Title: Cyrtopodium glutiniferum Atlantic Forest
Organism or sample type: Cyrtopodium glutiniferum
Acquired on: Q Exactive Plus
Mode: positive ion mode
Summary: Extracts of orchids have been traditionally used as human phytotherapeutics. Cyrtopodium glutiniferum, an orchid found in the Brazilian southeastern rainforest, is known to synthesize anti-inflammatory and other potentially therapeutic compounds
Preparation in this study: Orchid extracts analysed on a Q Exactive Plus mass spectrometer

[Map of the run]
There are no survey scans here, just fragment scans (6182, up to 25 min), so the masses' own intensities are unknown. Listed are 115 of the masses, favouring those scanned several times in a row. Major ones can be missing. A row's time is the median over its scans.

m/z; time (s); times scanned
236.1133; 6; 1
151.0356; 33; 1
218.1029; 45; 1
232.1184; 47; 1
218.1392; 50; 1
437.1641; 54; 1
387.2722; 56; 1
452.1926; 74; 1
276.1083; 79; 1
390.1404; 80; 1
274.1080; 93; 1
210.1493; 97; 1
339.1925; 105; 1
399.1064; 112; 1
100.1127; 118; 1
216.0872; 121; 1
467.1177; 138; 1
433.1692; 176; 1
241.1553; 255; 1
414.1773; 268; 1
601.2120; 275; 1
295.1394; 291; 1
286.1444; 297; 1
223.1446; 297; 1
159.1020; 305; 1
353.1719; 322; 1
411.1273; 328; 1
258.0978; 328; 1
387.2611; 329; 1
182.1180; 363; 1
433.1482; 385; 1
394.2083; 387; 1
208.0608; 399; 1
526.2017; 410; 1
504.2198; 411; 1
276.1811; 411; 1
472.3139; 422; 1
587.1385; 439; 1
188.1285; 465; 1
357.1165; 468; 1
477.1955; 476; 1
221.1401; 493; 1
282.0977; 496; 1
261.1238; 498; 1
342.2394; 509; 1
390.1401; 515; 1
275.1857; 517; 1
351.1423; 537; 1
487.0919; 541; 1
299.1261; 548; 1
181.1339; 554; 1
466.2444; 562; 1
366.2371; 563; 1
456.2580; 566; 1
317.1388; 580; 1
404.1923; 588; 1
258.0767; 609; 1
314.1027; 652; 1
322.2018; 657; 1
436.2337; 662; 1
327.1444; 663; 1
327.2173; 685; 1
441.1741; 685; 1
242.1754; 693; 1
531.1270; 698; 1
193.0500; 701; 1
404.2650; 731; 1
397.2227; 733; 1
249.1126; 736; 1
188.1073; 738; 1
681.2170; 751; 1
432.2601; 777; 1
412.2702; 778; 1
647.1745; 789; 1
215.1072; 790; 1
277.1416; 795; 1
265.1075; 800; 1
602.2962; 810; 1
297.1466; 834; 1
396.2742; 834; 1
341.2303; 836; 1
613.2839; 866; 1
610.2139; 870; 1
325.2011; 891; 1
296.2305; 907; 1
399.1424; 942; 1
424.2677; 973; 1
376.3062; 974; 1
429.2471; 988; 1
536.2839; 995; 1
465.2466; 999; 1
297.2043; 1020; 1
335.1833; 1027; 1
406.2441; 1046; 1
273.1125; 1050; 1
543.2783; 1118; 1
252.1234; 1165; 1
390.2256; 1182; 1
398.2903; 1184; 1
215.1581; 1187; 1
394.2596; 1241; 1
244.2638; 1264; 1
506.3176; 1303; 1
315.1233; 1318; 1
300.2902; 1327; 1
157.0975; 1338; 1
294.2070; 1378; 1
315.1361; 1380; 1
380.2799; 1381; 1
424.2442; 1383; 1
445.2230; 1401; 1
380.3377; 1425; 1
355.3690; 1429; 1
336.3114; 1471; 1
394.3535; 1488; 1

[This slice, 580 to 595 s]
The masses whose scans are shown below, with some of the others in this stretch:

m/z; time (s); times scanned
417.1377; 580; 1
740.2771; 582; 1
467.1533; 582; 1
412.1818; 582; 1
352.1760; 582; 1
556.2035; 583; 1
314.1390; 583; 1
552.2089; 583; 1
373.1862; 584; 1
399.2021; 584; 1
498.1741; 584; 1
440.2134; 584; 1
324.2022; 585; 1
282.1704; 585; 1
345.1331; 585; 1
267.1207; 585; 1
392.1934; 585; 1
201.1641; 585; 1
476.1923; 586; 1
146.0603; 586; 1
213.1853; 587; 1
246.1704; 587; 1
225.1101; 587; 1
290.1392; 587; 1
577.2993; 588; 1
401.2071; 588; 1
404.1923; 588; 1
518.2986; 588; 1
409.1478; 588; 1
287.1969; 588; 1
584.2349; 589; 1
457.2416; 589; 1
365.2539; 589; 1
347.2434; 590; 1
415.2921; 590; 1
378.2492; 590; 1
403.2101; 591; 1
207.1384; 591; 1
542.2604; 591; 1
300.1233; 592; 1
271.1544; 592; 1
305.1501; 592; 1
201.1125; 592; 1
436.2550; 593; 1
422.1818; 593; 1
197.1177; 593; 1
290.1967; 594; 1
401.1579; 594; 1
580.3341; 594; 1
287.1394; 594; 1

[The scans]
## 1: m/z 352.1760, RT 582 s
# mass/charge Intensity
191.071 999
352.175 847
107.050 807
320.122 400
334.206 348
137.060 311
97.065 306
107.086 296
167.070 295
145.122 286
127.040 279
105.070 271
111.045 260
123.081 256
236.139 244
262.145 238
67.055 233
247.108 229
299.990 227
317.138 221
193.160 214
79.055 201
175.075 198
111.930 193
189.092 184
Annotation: Fragments with one fitting formula: 127.040 C6H7O3+, 111.045 C6H7O2+, 107.086 C8H11+, 107.050 C7H7O+, 105.070 C8H9+, 97.065 C6H9O+, 79.055 C6H7+, 67.055 C5H7+. No confident formula. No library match.

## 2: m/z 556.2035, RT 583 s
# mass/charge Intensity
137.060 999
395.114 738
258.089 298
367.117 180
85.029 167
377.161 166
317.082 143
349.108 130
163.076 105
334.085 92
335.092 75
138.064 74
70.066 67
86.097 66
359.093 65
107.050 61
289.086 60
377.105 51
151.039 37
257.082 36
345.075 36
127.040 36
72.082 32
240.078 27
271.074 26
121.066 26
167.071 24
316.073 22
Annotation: Likely formula C25H30O13 ([M+NH4]+, ion C25H34NO13+). Estimated probability 0.94.
Fragment ions: m/z 395.114 C22H19O7+ | m/z 377.161 C20H25O7+ loss of C5H9NO6 | m/z 258.089 C15H14O4+• | m/z 163.076 C10H11O2+ | m/z 137.060 C8H9O2+ | m/z 107.050 C7H7O+ | m/z 85.029 C4H5O2+

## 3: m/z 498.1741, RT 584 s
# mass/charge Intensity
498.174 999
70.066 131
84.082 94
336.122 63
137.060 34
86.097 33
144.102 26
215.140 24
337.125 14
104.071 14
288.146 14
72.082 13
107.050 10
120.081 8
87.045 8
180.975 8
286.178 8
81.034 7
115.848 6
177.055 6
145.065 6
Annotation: Likely formula C24H29NO9 ([M+Na]+, ion C24H29NNaO9+). Another ion of the same compound would help confirm this. Estimated probability 0.92.
Fragment ions: m/z 498.174 C24H29NNaO9+ (precursor) | m/z 336.122 C18H19NNaO4+ loss of C6H10O5 | m/z 288.146 C13H22NO6+ | m/z 177.055 C10H9O3+ | m/z 145.065 C10H9O+ | m/z 144.102 C7H14NO2+ | m/z 137.060 C8H9O2+ | m/z 120.081 C8H10N+ | m/z 107.050 C7H7O+ | m/z 104.071 C4H10NO2+ | m/z 87.045 C4H7O2+ | m/z 86.097 C5H12N+ | m/z 84.082 C5H10N+ | m/z 81.034 C5H5O+ | m/z 72.082 C4H10N+ | m/z 70.066 C4H8N+

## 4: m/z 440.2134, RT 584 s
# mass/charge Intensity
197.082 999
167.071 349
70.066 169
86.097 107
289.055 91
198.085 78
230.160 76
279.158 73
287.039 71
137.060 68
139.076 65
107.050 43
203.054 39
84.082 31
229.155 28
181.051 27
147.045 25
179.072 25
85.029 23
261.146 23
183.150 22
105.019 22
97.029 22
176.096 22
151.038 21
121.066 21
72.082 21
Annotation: Likely formula C18H30O11 ([M+NH4]+, ion C18H34NO11+). Estimated probability 0.80.
Fragment ions: m/z 197.082 C10H13O4+ | m/z 167.071 C9H11O3+ | m/z 139.076 C8H11O2+ | m/z 137.060 C8H9O2+ | m/z 107.050 C7H7O+

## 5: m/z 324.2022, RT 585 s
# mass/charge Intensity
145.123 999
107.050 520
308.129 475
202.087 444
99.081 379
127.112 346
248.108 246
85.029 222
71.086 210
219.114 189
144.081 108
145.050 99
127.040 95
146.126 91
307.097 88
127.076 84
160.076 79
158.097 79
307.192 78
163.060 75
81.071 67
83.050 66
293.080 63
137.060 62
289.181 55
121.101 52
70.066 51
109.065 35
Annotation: Ion formula probably C14H30NO7+. Another ion of the same compound would help confirm this. Estimated probability 0.54.
Fragment ions: m/z 163.060 C6H11O5+ loss of C8H19NO2 | m/z 160.076 C10H10NO+ | m/z 158.097 C11H12N+ | m/z 145.123 C8H17O2+ loss of C6H13NO5 | m/z 145.050 C6H9O4+ | m/z 144.081 C10H10N+ | m/z 137.060 C8H9O2+ | m/z 127.112 C8H15O+ loss of C6H15NO6 | m/z 127.076 C7H11O2+ | m/z 127.040 C6H7O3+ | m/z 121.101 C9H13+ | m/z 107.050 C7H7O+ | m/z 99.081 C6H11O+ | m/z 85.029 C4H5O2+ | m/z 83.050 C5H7O+ | m/z 81.071 C6H9+ | m/z 71.086 C5H11+ | m/z 70.066 C4H8N+

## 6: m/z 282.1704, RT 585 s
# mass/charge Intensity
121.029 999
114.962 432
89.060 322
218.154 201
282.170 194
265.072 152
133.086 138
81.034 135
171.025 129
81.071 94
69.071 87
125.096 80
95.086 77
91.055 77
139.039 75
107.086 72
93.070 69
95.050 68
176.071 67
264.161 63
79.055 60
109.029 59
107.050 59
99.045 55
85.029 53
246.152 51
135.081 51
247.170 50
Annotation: Likely formula C15H23NO4 ([M+H]+, ion C15H24NO4+). Estimated probability 0.73.
Fragment ions: m/z 282.170 C15H24NO4+ (precursor) | m/z 264.161 C15H22NO3+ loss of H2O | m/z 218.154 C14H20NO+ loss of CH2O2 + H2O | m/z 139.039 C7H7O3+ loss of C8H17NO | m/z 135.081 C9H11O+ loss of C6H13NO3 | m/z 125.096 C8H13O+ loss of C7H11NO3 | m/z 121.029 C7H5O2+ loss of C8H19NO2 | m/z 109.029 C6H5O2+ loss of C9H19NO2 | m/z 107.086 C8H11+ loss of C7H13NO4 | m/z 107.050 C7H7O+ loss of C8H17NO3 | m/z 99.045 C5H7O2+ loss of C10H17NO2 | m/z 95.086 C7H11+ loss of C8H13NO4 | m/z 95.050 C6H7O+ loss of C9H17NO3 | m/z 93.070 C7H9+ loss of C8H15NO4 | m/z 91.055 C7H7+ loss of C8H17NO4 | m/z 85.029 C4H5O2+ loss of C11H19NO2 | m/z 81.071 C6H9+ | m/z 81.034 C5H5O+ | m/z 79.055 C6H7+ | m/z 69.071 C5H9+
Chance of each structure for C15H23NO4 [M+H]+: Cycloheximide, CC1CC(C)C(=O)C(C(O)CC2CC(=O)NC(=O)C2)C1: 0.06 | Myxofacycline C, CC(C)CCCCC(=O)c1cc(CCCC(=O)O)no1: 0.04 | something else: 0.90

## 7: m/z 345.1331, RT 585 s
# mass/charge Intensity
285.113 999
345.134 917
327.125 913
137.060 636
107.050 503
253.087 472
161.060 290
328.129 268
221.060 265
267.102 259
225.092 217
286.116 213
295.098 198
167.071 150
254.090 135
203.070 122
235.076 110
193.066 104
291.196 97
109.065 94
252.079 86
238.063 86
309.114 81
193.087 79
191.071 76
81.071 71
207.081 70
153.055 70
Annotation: Likely formula C19H20O6 ([M+H]+, ion C19H21O6+). Estimated probability 0.75.
Fragment ions: m/z 345.134 C19H21O6+ (precursor) | m/z 327.125 C19H19O5+ loss of H2O | m/z 309.114 C19H17O4+ loss of 2 H2O | m/z 295.098 C18H15O4+ | m/z 285.113 C17H17O4+ loss of C2H4O2 | m/z 267.102 C17H15O3+ loss of C2H6O3 | m/z 253.087 C16H13O3+ loss of C3H8O3 | m/z 235.076 C16H11O2+ | m/z 225.092 C15H13O2+ loss of C4H8O4 | m/z 207.081 C15H11O+ loss of C4H10O5 | m/z 193.087 C11H13O3+ loss of C8H8O3 | m/z 193.066 C14H9O+ loss of C5H12O5 | m/z 191.071 C11H11O3+ loss of C8H10O3 | m/z 167.071 C9H11O3+ loss of C10H10O3 | m/z 161.060 C10H9O2+ loss of C9H12O4 | m/z 153.055 C8H9O3+ loss of C11H12O3 | m/z 137.060 C8H9O2+ | m/z 109.065 C7H9O+ | m/z 107.050 C7H7O+ | m/z 81.071 C6H9+

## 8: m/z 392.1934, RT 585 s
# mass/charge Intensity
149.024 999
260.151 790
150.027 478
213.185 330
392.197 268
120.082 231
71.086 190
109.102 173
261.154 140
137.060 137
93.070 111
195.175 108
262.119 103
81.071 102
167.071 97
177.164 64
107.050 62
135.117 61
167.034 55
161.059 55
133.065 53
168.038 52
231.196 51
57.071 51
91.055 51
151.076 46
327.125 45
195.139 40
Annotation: Mass differences fit C5H8O4 to 260.151. Fragments with one fitting formula: 135.117 C10H15+, 120.082 C8H10N+, 109.102 C8H13+, 107.050 C7H7O+, 93.070 C7H9+, 91.055 C7H7+, 81.071 C6H9+, 71.086 C5H11+, 57.071 C4H9+. Possible markers: 120.082 (phenylalanine immonium). No confident formula. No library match.

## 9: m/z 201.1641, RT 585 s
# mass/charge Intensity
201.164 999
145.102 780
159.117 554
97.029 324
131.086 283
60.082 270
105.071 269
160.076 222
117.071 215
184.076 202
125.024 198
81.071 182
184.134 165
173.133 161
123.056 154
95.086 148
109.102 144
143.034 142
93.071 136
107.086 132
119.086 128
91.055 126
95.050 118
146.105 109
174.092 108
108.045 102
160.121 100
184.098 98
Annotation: Composition C15H21+; not identified further. Estimated probability 0.99.
Fragment ions: m/z 201.164 C15H21+ (precursor) | m/z 173.133 C13H17+ loss of C2H4 | m/z 159.117 C12H15+ loss of C3H6 | m/z 145.102 C11H13+ loss of C4H8 | m/z 131.086 C10H11+ loss of C5H10 | m/z 119.086 C9H11+ loss of C6H10 | m/z 117.071 C9H9+ loss of C6H12 | m/z 109.102 C8H13+ loss of C7H8 | m/z 107.086 C8H11+ loss of C7H10 | m/z 105.071 C8H9+ loss of C7H12 | m/z 95.086 C7H11+ loss of C8H10 | m/z 93.071 C7H9+ loss of C8H12 | m/z 91.055 C7H7+ loss of C8H14 | m/z 81.071 C6H9+ loss of C9H12

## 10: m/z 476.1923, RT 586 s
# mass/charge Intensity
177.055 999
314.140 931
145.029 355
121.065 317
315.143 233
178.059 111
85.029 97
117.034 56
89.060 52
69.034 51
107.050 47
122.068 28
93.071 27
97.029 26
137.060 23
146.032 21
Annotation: Elutes with scan 3, and together they fit one molecule, C24H29NO9, as [M+Na]+ there and [M+H]+ here. The ion is then C24H30NO9+.
Fragment ions: m/z 314.140 C18H20NO4+ loss of C6H10O5 | m/z 177.055 C10H9O3+ | m/z 145.029 C9H5O2+ | m/z 121.065 C8H9O+ | m/z 117.034 C8H5O+ | m/z 107.050 C7H7O+ | m/z 89.060 C4H9O2+ | m/z 85.029 C4H5O2+ | m/z 69.034 C4H5O+
Chance of each structure for C24H29NO9 [M+H]+: COc1cc(C=CC(=O)NCCc2ccc(O)cc2)ccc1OC1OC(CO)C(O)C(O)C1O: 0.47 | N-feruloyl tyramine-4-O-glucoside, COc1cc(C=CC(=O)NCCc2ccc(OC3OC(CO)C(O)C(O)C3O)cc2)ccc1O: 0.30 | something else: 0.23

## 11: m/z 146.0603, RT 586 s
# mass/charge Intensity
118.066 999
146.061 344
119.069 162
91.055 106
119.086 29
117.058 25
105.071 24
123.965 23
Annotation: Composition C9H8NO+; not identified further. Estimated probability 1.00.
Fragment ions: m/z 146.061 C9H8NO+ (precursor) | m/z 118.066 C8H8N+ loss of CO | m/z 91.055 C7H7+ loss of C2HNO

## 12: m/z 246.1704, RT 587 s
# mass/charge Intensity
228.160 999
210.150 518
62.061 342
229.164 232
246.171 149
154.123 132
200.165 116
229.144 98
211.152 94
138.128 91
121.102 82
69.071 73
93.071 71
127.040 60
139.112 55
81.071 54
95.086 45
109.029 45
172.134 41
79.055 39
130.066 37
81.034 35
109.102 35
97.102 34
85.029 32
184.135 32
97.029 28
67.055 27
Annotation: Composition C12H24NO4+; not identified further. Estimated probability 1.00.
Fragment ions: m/z 246.171 C12H24NO4+ (precursor) | m/z 229.144 C12H21O4+ loss of NH3 | m/z 228.160 C12H22NO3+ loss of H2O | m/z 210.150 C12H20NO2+ loss of 2 H2O | m/z 200.165 C11H22NO2+ loss of CH2O2 | m/z 172.134 C9H18NO2+ loss of C3H6O2 | m/z 154.123 C9H16NO+ loss of C3H8O3 | m/z 139.112 C9H15O+ loss of C3H9NO3 | m/z 138.128 C9H16N+ loss of C3H8O4 | m/z 127.040 C6H7O3+ | m/z 121.102 C9H13+ | m/z 109.029 C6H5O2+ | m/z 95.086 C7H11+ loss of C5H13NO4 | m/z 93.071 C7H9+ | m/z 81.071 C6H9+ loss of C6H15NO4 | m/z 69.071 C5H9+ loss of C7H15NO4 | m/z 62.061 C2H8NO+ loss of C10H16O3

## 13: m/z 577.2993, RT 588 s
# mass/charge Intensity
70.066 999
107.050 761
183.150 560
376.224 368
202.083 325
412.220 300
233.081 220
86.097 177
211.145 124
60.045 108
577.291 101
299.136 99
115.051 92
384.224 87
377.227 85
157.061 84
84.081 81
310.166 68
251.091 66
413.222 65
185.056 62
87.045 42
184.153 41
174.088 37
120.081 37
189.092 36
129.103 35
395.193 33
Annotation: Likely formula C27H40N6O8 ([M+H]+, ion C27H41N6O8+). Estimated probability 0.94. Class: Polypeptides.
Fragment ions: m/z 412.220 C18H30N5O6+ loss of C9H11NO2 | m/z 376.224 C20H30N3O4+ | m/z 310.166 C16H24NO5+ | m/z 299.136 C12H19N4O5+ | m/z 233.081 C13H13O4+ | m/z 211.145 C11H19N2O2+ | m/z 202.083 C7H12N3O4+ | m/z 185.056 C7H9N2O4+ | m/z 183.150 C10H19N2O+ | m/z 157.061 C6H9N2O3+ | m/z 115.051 C4H7N2O2+ | m/z 107.050 C7H7O+ | m/z 87.045 C4H7O2+ | m/z 86.097 C5H12N+ | m/z 84.081 C5H10N+ | m/z 70.066 C4H8N+ | m/z 60.045 C2H6NO+
Chance of each structure for C27H40N6O8 [M+H]+: CCC(C)C(NC(=O)C1CCCN1C(=O)C(CC(N)=O)NC(=O)C(N)CO)C(=O)NC(Cc1ccccc1)C(=O)O (in silico): 0.10 | something else: 0.90

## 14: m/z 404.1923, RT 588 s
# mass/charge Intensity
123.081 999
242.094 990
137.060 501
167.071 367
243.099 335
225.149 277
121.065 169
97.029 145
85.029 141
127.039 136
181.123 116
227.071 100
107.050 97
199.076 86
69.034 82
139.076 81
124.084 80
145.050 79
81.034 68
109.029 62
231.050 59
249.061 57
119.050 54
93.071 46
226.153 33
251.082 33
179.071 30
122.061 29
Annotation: Likely formula C18H26O9 ([M+NH4]+, ion C18H30NO9+). Estimated probability 0.90.
Fragment ions: m/z 249.061 C9H13O8+ loss of C9H17NO | m/z 242.094 C15H14O3+• | m/z 225.149 C13H21O3+ loss of C5H9NO6 | m/z 199.076 C13H11O2+ | m/z 181.123 C11H17O2+ | m/z 167.071 C9H11O3+ | m/z 145.050 C6H9O4+ | m/z 139.076 C8H11O2+ | m/z 137.060 C8H9O2+ | m/z 127.039 C6H7O3+ | m/z 123.081 C8H11O+ | m/z 121.065 C8H9O+ | m/z 119.050 C8H7O+ | m/z 109.029 C6H5O2+ | m/z 107.050 C7H7O+ | m/z 97.029 C5H5O2+ | m/z 93.071 C7H9+ | m/z 85.029 C4H5O2+ | m/z 81.034 C5H5O+ | m/z 69.034 C4H5O+

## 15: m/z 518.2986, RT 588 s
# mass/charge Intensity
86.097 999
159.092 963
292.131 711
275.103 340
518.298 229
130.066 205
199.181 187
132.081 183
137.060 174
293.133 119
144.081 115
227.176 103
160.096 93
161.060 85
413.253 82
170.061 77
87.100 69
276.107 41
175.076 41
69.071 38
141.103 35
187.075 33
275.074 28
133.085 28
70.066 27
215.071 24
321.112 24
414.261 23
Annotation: Likely formula C26H39N5O6 ([M+H]+, ion C26H40N5O6+). Estimated probability 0.99.
Fragment ions: m/z 518.298 C26H40N5O6+ (precursor) | m/z 292.131 C14H18N3O4+ | m/z 275.103 C14H15N2O4+ | m/z 227.176 C12H23N2O2+ | m/z 199.181 C11H23N2O+ | m/z 175.076 C11H11O2+ | m/z 170.061 C11H8NO+ | m/z 161.060 C10H9O2+ | m/z 159.092 C10H11N2+ | m/z 144.081 C10H10N+ | m/z 137.060 C8H9O2+ | m/z 132.081 C9H10N+ | m/z 130.066 C9H8N+ | m/z 86.097 C5H12N+

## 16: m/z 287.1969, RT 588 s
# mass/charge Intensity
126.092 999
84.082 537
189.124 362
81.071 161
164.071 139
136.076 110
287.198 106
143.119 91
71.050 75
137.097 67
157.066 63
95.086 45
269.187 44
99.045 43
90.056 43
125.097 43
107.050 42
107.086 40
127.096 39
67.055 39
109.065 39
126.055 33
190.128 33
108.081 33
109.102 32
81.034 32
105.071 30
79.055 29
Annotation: Composition C14H27N2O4+; not identified further. Estimated probability 1.00. Class: Carboxylic acids and derivatives.
Fragment ions: m/z 287.198 C14H27N2O4+ (precursor) | m/z 269.187 C14H25N2O3+ loss of H2O | m/z 189.124 C8H17N2O3+ loss of C6H10O | m/z 157.066 C11H9O+ | m/z 143.119 C7H15N2O+ loss of C7H12O3 | m/z 137.097 C9H13O+ loss of C5H14N2O3 | m/z 136.076 C8H10NO+ | m/z 126.092 C7H12NO+ loss of C7H15NO3 | m/z 125.097 C8H13O+ loss of C6H14N2O3 | m/z 107.050 C7H7O+ | m/z 99.045 C5H7O2+ loss of C9H20N2O2 | m/z 95.086 C7H11+ loss of C7H16N2O4 | m/z 90.056 C3H8NO2+ loss of C11H19NO2 | m/z 84.082 C5H10N+ | m/z 81.071 C6H9+ | m/z 71.050 C4H7O+

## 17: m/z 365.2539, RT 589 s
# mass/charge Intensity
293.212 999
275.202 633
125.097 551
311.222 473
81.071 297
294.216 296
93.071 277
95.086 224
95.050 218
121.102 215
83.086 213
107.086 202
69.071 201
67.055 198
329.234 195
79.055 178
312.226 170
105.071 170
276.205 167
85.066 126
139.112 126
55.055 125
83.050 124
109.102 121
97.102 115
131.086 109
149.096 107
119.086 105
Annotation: Likely formula C18H36O7 ([M+H]+, ion C18H37O7+). Estimated probability 0.99.
Fragment ions: m/z 329.234 C18H33O5+ loss of 2 H2O | m/z 293.212 C18H29O3+ | m/z 275.202 C18H27O2+ | m/z 149.096 C10H13O+ | m/z 139.112 C9H15O+ | m/z 131.086 C10H11+ | m/z 125.097 C8H13O+ | m/z 121.102 C9H13+ | m/z 119.086 C9H11+ | m/z 109.102 C8H13+ | m/z 107.086 C8H11+ | m/z 105.071 C8H9+ | m/z 97.102 C7H13+ | m/z 95.086 C7H11+ | m/z 95.050 C6H7O+ | m/z 93.071 C7H9+ | m/z 85.066 C5H9O+ | m/z 83.086 C6H11+ | m/z 83.050 C5H7O+ | m/z 81.071 C6H9+ | m/z 79.055 C6H7+ | m/z 69.071 C5H9+ | m/z 67.055 C5H7+ | m/z 55.055 C4H7+
Chance of each structure for C18H36O7 [M+H]+: 9,10,12,13,18-pentahydroxyoctadecanoic acid, O=C(O)CCCCCCCC(O)C(O)CC(O)C(O)CCCCCO: 0.10 | something else: 0.90

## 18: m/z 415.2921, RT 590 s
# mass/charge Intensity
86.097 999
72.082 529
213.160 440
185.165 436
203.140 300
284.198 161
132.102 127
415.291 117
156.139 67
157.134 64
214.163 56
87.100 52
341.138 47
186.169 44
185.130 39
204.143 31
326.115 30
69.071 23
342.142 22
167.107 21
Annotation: Likely formula C20H38N4O5 ([M+H]+, ion C20H39N4O5+). Estimated probability 0.97.
Fragment ions: m/z 415.291 C20H39N4O5+ (precursor) | m/z 284.198 C14H26N3O3+ loss of C6H13NO2 | m/z 213.160 C11H21N2O2+ | m/z 203.140 C9H19N2O3+ | m/z 185.165 C10H21N2O+ | m/z 157.134 C8H17N2O+ | m/z 156.139 C9H18NO+ | m/z 132.102 C6H14NO2+ | m/z 86.097 C5H12N+ | m/z 72.082 C4H10N+

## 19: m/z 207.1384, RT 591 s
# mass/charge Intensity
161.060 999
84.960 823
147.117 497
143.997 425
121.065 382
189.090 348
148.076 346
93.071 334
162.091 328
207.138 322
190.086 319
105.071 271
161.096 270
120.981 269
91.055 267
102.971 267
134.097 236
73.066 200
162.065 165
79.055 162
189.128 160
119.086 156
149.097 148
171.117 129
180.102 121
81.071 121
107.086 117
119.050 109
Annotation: Composition C13H19O2+; not identified further. Some main peaks are unassigned, so the spectrum may be mixed.

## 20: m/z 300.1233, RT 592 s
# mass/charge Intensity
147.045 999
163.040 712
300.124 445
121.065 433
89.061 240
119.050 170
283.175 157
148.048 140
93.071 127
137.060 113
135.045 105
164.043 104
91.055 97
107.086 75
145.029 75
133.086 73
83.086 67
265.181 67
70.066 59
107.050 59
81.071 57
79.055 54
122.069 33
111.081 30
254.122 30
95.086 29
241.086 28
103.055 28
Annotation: Composition C17H18NO4+; not identified further. Estimated probability 1.00.
Fragment ions: m/z 300.124 C17H18NO4+ (precursor) | m/z 163.040 C9H7O3+ loss of C8H11NO | m/z 147.045 C9H7O2+ loss of C8H11NO2 | m/z 145.029 C9H5O2+ loss of C8H13NO2 | m/z 137.060 C8H9O2+ loss of C9H9NO2 | m/z 135.045 C8H7O2+ loss of C9H11NO2 | m/z 121.065 C8H9O+ loss of C9H9NO3 | m/z 119.050 C8H7O+ loss of C9H11NO3 | m/z 107.086 C8H11+ loss of C9H7NO4 | m/z 107.050 C7H7O+ loss of C10H11NO3 | m/z 93.071 C7H9+ | m/z 91.055 C7H7+ | m/z 83.086 C6H11+ | m/z 81.071 C6H9+ | m/z 79.055 C6H7+ | m/z 70.066 C4H8N+

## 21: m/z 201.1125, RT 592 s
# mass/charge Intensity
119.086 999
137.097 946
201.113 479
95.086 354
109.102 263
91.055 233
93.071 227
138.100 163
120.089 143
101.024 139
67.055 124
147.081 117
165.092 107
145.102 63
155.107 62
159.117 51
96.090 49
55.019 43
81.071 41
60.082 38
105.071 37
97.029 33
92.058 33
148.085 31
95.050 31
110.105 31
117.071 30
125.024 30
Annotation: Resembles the [M+H]+ spectrum of Azelaic acid (O=C(O)CCCCCCCC(=O)O, m/z 189.1121); the precursor differs by +C. Likely C10H16O4, observed as [M+H]+. The link is tentative.
Fragment ions: m/z 201.113 C10H17O4+ (precursor) | m/z 165.092 C10H13O2+ loss of 2 H2O | m/z 155.107 C9H15O2+ loss of CH2O2 | m/z 147.081 C10H11O+ loss of 3 H2O | m/z 137.097 C9H13O+ loss of CH2O2 + H2O | m/z 119.086 C9H11+ | m/z 117.071 C9H9+ | m/z 109.102 C8H13+ loss of C2H4O4 | m/z 105.071 C8H9+ | m/z 97.029 C5H5O2+ loss of C5H12O2 | m/z 95.086 C7H11+ loss of C3H6O4 | m/z 95.050 C6H7O+ loss of C4H10O3 | m/z 93.071 C7H9+ loss of C3H8O4 | m/z 91.055 C7H7+ | m/z 81.071 C6H9+ loss of C4H8O4 | m/z 67.055 C5H7+ loss of C5H10O4 | m/z 55.019 C3H3O+ loss of C7H14O3

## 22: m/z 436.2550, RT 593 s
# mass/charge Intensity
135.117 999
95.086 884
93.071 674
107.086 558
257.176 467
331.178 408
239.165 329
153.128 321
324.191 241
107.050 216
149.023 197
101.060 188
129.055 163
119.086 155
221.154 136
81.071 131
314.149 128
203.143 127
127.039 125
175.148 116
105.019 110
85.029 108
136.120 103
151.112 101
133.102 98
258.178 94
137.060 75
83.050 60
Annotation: Likely formula C20H34O9 ([M+NH4]+, ion C20H38NO9+). Estimated probability 0.95.
Fragment ions: m/z 257.176 C14H25O4+ loss of C6H13NO5 | m/z 239.165 C14H23O3+ loss of C6H15NO6 | m/z 221.154 C14H21O2+ | m/z 175.148 C13H19+ | m/z 153.128 C10H17O+ | m/z 151.112 C10H15O+ | m/z 149.023 C8H5O3+ | m/z 137.060 C8H9O2+ | m/z 135.117 C10H15+ | m/z 133.102 C10H13+ | m/z 129.055 C6H9O3+ | m/z 127.039 C6H7O3+ | m/z 119.086 C9H11+ | m/z 107.086 C8H11+ | m/z 107.050 C7H7O+ | m/z 105.019 C3H5O4+ | m/z 101.060 C5H9O2+ | m/z 95.086 C7H11+ | m/z 93.071 C7H9+ | m/z 85.029 C4H5O2+ | m/z 83.050 C5H7O+ | m/z 81.071 C6H9+

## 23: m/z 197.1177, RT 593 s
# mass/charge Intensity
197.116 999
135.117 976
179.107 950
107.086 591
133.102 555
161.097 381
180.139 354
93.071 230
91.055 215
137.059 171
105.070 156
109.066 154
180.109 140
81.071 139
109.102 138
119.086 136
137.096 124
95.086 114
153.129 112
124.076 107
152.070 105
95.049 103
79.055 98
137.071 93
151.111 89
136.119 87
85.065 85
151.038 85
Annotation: Tentative: Loliolide (C11H16O3, [M+H]+), CC1(C)CC(O)CC2(C)OC(=O)C=C12, or a close isomer.
Fragment ions: m/z 197.116 C11H17O3+ (precursor) | m/z 179.107 C11H15O2+ loss of H2O | m/z 161.097 C11H13O+ loss of 2 H2O | m/z 137.096 C9H13O+ loss of C2H4O2 | m/z 135.117 C10H15+ loss of CH2O3 | m/z 133.102 C10H13+ loss of CH2O2 + H2O | m/z 119.086 C9H11+ loss of C2H6O3 | m/z 109.102 C8H13+ loss of C3H4O3 | m/z 109.066 C7H9O+ loss of C4H8O2 | m/z 107.086 C8H11+ loss of C3H6O3 | m/z 105.070 C8H9+ loss of C3H8O3 | m/z 95.086 C7H11+ loss of C4H6O3 | m/z 95.049 C6H7O+ loss of C5H10O2 | m/z 93.071 C7H9+ loss of C4H8O3 | m/z 91.055 C7H7+ loss of C4H10O3 | m/z 81.071 C6H9+ loss of C5H8O3 | m/z 79.055 C6H7+ loss of C5H10O3

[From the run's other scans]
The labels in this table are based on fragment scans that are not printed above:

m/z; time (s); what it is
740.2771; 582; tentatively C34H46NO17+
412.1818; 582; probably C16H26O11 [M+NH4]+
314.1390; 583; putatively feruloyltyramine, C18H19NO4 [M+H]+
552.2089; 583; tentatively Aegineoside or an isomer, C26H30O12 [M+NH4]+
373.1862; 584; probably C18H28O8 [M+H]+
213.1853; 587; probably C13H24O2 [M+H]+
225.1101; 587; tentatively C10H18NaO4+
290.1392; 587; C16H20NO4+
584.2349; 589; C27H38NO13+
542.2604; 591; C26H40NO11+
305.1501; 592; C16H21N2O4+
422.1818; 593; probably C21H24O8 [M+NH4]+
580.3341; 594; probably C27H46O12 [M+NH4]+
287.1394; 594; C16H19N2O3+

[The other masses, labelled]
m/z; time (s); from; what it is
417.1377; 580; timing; probably [M+Na]+ of the molecule that gives 412.1818 (C16H26O11)
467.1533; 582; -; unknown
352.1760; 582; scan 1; unknown
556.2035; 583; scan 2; probably C25H30O13 [M+NH4]+
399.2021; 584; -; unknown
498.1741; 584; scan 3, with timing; probably [M+Na]+ of the molecule that gives 476.1923 (C24H29NO9)
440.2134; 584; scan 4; probably C18H30O11 [M+NH4]+
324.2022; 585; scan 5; tentatively C14H30NO7+
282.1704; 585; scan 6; probably C15H23NO4 [M+H]+
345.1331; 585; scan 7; probably C19H20O6 [M+H]+
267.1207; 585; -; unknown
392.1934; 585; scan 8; unknown
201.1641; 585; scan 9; C15H21+
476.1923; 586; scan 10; probably C24H29NO9 [M+H]+
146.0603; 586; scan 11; C9H8NO+
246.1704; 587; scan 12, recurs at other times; C12H24NO4+ (perhaps background, or a peak's tail)
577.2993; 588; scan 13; probably C27H40N6O8 [M+H]+
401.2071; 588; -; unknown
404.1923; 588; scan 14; probably C18H26O9 [M+NH4]+
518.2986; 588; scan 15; probably C26H39N5O6 [M+H]+
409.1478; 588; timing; probably [M+Na]+ of the molecule that gives 404.1923 (C18H26O9)
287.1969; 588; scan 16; C14H27N2O4+
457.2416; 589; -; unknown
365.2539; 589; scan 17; probably C18H36O7 [M+H]+
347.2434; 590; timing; probably [M+H-H2O]+ of the molecule that gives 365.2539 (C18H36O7)
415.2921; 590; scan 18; probably C20H38N4O5 [M+H]+
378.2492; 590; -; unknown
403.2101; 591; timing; probably [M+K]+ of the molecule that gives 365.2539 (C18H36O7)
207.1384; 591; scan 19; probably C13H19O2+ (the spectrum may be mixed)
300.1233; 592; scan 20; C17H18NO4+
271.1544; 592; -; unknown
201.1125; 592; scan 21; probably C10H16O4 [M+H]+
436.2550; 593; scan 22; probably C20H34O9 [M+NH4]+
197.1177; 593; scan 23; tentatively Loliolide or an isomer, C11H16O3 [M+H]+
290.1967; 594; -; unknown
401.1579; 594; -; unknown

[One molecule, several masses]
- At 582 s, 2 masses probably come from one molecule, C16H26O11: 412.1818 [M+NH4]+ and 417.1377 [M+Na]+.
- At 586 s, 2 masses probably come from one molecule, C24H29NO9: 476.1923 [M+H]+ and 498.1741 [M+Na]+.
- At 588 s, 2 masses probably come from one molecule, C18H26O9: 404.1923 [M+NH4]+ and 409.1478 [M+Na]+.
- At 589 s, 3 masses probably come from one molecule, C18H36O7: 365.2539 [M+H]+, 403.2101 [M+K]+ and 347.2434 [M+H-H2O]+.